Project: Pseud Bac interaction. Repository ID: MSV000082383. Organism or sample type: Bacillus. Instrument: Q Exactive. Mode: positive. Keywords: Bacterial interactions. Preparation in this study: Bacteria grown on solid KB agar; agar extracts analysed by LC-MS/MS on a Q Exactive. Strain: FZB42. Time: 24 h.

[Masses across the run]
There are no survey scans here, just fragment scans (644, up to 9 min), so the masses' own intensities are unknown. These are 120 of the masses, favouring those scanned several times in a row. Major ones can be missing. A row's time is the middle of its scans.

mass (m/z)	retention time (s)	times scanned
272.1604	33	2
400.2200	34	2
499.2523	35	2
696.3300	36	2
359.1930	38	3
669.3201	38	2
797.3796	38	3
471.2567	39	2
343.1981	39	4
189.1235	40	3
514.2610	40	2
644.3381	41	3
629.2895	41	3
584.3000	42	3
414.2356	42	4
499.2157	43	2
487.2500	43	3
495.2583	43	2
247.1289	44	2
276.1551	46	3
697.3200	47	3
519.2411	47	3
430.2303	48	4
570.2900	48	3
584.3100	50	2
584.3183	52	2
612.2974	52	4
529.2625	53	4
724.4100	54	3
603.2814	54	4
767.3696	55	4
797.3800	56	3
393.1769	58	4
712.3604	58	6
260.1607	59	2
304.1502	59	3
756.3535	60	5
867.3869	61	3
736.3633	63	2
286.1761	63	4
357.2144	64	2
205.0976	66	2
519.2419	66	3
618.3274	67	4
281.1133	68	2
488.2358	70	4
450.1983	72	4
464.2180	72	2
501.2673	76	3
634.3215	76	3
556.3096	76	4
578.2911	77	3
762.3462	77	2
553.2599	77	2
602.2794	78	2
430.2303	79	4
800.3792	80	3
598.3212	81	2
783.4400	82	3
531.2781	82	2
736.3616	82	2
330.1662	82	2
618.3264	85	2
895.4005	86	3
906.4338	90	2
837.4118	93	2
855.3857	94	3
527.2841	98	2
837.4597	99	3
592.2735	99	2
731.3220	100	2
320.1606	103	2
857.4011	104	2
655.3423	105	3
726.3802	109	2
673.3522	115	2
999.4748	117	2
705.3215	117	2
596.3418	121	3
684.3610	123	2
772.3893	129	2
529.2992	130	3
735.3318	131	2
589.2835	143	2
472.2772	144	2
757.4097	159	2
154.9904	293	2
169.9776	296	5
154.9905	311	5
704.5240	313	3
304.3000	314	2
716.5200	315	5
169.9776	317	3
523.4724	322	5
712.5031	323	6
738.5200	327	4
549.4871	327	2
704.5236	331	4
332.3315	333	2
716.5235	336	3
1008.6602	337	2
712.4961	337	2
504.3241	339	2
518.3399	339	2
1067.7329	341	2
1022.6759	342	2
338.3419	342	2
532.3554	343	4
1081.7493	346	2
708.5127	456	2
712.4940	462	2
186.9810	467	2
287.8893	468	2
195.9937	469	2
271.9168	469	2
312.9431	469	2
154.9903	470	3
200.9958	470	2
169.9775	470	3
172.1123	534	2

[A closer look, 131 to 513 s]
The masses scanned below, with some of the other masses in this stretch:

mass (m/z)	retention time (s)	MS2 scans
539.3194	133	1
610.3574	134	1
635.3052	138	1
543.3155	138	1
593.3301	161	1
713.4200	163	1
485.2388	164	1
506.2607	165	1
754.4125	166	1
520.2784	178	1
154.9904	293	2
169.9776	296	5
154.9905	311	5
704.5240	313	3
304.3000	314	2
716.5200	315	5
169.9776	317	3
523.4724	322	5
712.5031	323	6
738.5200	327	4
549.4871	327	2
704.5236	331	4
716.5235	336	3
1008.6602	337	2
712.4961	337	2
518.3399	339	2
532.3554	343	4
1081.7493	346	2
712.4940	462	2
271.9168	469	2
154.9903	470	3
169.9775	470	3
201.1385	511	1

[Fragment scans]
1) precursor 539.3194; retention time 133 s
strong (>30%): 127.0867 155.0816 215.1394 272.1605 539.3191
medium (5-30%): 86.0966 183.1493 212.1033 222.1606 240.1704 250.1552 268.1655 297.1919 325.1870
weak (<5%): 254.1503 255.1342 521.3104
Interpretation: C25H43N6O7+; most likely C25H42N6O7 as [M+H]+. No structure assigned. Estimated probability 0.99. Class: Polypeptides.
Peak assignments:
  86.0966: C5H12N+
  183.1493: C10H19N2O+
  212.1033: C9H14N3O3+
  215.1394: C10H19N2O3+
  222.1606: C12H20N3O+
  240.1704: C12H22N3O2+
  250.1552: C13H20N3O2+
  254.1503: C12H20N3O3+
  268.1655: C13H22N3O3+
  272.1605: C12H22N3O4+
  325.1870: C15H25N4O4+
  521.3104: C25H41N6O6+
  539.3191: C25H43N6O7+ precursor
Ranked candidates for C25H42N6O7 [M+H]+:
  0.25 CCC(C)C(NC(=O)C1CCCN1C(=O)CN)C(=O)NCC(=O)N1CCCC1C(=O)NC(C(=O)O)C(C)C
  0.06 CC(C)CC(NC(=O)C1CCCN1C(=O)CN)C(=O)NCC(=O)N1CCCC1C(=O)NC(C(=O)O)C(C)C (in silico)
  0.69 other

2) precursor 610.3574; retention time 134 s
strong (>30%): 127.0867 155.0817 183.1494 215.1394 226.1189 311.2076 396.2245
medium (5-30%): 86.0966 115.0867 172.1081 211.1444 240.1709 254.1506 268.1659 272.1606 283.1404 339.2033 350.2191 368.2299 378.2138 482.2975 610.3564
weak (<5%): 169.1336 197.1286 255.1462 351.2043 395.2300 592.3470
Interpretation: C28H48N7O8+; most likely C28H47N7O8 as [M+H]+. No structure assigned. Estimated probability 0.97.
Peak assignments:
  86.0966: C5H12N+
  115.0867: C5H11N2O+
  169.1336: C9H17N2O+
  172.1081: C7H14N3O2+
  183.1494: C10H19N2O+
  211.1444: C11H19N2O2+
  215.1394: C10H19N2O3+
  226.1189: C10H16N3O3+
  240.1709: C12H22N3O2+
  254.1506: C12H20N3O3+
  268.1659: C13H22N3O3+
  272.1606: C12H22N3O4+
  396.2245: C18H30N5O5+
  482.2975: C23H40N5O6+
  610.3564: C28H48N7O8+ precursor

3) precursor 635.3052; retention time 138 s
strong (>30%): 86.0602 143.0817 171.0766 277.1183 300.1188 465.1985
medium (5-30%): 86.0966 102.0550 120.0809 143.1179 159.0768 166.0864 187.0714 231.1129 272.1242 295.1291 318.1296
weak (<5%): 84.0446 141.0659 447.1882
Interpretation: C29H43N6O10+; most likely C29H42N6O10 as [M+H]+. No structure assigned. Estimated probability 0.98.
Peak assignments:
  86.0602: C4H8NO+
  86.0966: C5H12N+
  102.0550: C4H8NO2+
  120.0809: C8H10N+
  143.0817: C6H11N2O2+
  143.1179: C7H15N2O+
  159.0768: C6H11N2O3+
  166.0864: C9H12NO2+
  171.0766: C7H11N2O3+
  187.0714: C7H11N2O4+
  231.1129: C13H15N2O2+
  272.1242: C11H18N3O5+
  277.1183: C14H17N2O4+
  300.1188: C12H18N3O6+
  447.1882: C21H27N4O7+
  465.1985: C21H29N4O8+
Ranked candidates for C29H42N6O10 [M+H]+:
  0.13 CCC(C)C(NC(=O)CN)C(=O)N1CC(O)CC1C(=O)NCC(=O)NC(CCC(=O)O)C(=O)NC(Cc1ccccc1)C(=O)O (in silico)
  0.06 CC(C)CC(NC(=O)CN)C(=O)N1CC(O)CC1C(=O)NCC(=O)NC(CCC(=O)O)C(=O)NC(Cc1ccccc1)C(=O)O (in silico)
  0.81 other

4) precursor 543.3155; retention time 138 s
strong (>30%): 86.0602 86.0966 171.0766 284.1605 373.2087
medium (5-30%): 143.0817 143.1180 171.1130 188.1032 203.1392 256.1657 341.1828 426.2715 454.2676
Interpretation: C24H43N6O8+; most likely C24H42N6O8 as [M+H]+. No structure assigned. Estimated probability 0.98.
Peak assignments:
  86.0602: C4H8NO+
  86.0966: C5H12N+
  143.0817: C6H11N2O2+
  143.1180: C7H15N2O+
  171.0766: C7H11N2O3+
  171.1130: C8H15N2O2+
  188.1032: C7H14N3O3+
  203.1392: C9H19N2O3+
  256.1657: C12H22N3O3+
  284.1605: C13H22N3O4+
  341.1828: C15H25N4O5+
  373.2087: C16H29N4O6+
  426.2715: C20H36N5O5+
  454.2676: C21H36N5O6+

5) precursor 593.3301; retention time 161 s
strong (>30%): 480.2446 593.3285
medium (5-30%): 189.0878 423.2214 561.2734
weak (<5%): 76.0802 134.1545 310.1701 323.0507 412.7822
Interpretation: Ion formula probably C26H46N6NaO8+. Another ion of the same compound would help confirm this. Estimated probability 0.52.

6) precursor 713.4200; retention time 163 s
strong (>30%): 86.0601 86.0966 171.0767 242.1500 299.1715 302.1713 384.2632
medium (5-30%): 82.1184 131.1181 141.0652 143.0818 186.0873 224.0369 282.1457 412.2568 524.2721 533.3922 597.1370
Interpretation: Small ions: 171.0767 C7H11N2O3+, 143.0818 C6H11N2O2+, 141.0652 C6H9N2O2+, 131.1181 C6H15N2O+, 86.0966 C5H12N+, 86.0601 C4H8NO+. Often a marker: 86.0966 (leucine or isoleucine immonium); isomers are possible.

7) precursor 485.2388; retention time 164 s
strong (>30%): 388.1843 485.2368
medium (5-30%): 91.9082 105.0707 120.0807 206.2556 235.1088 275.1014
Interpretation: C23H34N4NaO6+; most likely C23H34N4O6 as [M+Na]+. No structure assigned. Estimated probability 0.87. Class: Polypeptides. This scan alone may not settle the call.
Peak assignments:
  105.0707: C8H9+
  120.0807: C8H10N+
  275.1014: C12H16N2NaO4+
  388.1843: C18H27N3NaO5+
  485.2368: C23H34N4NaO6+ precursor

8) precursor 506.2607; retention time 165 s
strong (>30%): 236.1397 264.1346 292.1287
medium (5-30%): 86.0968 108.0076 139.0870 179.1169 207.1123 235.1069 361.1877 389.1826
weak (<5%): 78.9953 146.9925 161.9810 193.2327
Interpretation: C24H36N5O7+; most likely C24H35N5O7 as [M+H]+. No structure assigned. Estimated probability 0.71.
Peak assignments:
  86.0968: C5H12N+
  139.0870: C7H11N2O+
  146.9925: C4H3O6+
  207.1123: C11H15N2O2+
  236.1397: C12H18N3O2+
  264.1346: C13H18N3O3+
  292.1287: C14H18N3O4+
  361.1877: C18H25N4O4+
  389.1826: C19H25N4O5+

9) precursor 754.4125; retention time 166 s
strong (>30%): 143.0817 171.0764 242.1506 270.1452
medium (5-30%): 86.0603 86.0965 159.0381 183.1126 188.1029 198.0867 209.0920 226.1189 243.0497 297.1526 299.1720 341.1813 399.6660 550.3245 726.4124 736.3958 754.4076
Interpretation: C33H56N9O11+; most likely C33H55N9O11 as [M+H]+. No structure assigned. Estimated probability 0.76.
Peak assignments:
  86.0603: C4H8NO+
  86.0965: C5H12N+
  143.0817: C6H11N2O2+
  171.0764: C7H11N2O3+
  183.1126: C9H15N2O2+
  188.1029: C7H14N3O3+
  198.0867: C8H12N3O3+
  209.0920: C10H13N2O3+
  226.1189: C10H16N3O3+
  242.1506: C11H20N3O3+
  243.0497: C10H11O7+
  297.1526: C8H21N6O6+
  726.4124: C32H56N9O10+
  736.3958: C33H54N9O10+
  754.4076: C33H56N9O11+ precursor

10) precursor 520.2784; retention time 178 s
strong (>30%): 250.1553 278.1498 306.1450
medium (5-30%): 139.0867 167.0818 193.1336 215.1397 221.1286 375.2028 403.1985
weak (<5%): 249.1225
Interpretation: Ion formula probably C25H38N5O7+. Estimated probability 0.68.
Peak assignments:
  139.0867: C7H11N2O+
  167.0818: C8H11N2O2+
  193.1336: C11H17N2O+
  215.1397: C10H19N2O3+
  221.1286: C12H17N2O2+
  250.1553: C13H20N3O2+
  278.1498: C14H20N3O3+
  306.1450: C15H20N3O4+
  375.2028: C19H27N4O4+
  403.1985: C20H27N4O5+

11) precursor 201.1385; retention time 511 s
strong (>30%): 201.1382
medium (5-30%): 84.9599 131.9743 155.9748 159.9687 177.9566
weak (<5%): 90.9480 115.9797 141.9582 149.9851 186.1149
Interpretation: Reads as inorganic or metal-containing ion. Estimated probability 0.80.

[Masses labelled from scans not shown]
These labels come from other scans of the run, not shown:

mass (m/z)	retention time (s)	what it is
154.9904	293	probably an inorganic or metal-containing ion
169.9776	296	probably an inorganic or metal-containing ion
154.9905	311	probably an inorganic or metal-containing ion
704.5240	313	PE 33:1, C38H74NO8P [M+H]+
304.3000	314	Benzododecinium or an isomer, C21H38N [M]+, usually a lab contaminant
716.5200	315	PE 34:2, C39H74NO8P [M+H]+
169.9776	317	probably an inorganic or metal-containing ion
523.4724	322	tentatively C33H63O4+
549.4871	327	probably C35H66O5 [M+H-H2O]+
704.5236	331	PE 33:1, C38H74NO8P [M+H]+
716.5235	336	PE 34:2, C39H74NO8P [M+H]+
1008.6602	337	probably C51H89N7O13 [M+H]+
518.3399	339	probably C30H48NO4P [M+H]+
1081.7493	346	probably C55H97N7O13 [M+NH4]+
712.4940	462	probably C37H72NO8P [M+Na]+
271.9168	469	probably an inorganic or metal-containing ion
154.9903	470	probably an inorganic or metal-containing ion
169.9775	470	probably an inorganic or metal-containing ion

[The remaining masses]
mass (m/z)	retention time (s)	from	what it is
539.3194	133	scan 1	probably C25H42N6O7 [M+H]+
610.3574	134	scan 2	probably C28H47N7O8 [M+H]+
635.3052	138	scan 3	probably C29H42N6O10 [M+H]+
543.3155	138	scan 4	probably C24H42N6O8 [M+H]+
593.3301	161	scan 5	tentatively C26H46N6NaO8+
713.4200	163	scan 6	no label
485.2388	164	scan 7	probably C23H34N4O6 [M+Na]+
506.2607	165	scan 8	probably C24H35N5O7 [M+H]+
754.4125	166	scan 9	probably C33H55N9O11 [M+H]+
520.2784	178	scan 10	tentatively C25H38N5O7+
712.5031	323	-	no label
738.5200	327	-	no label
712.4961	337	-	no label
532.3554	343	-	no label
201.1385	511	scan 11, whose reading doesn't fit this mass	no label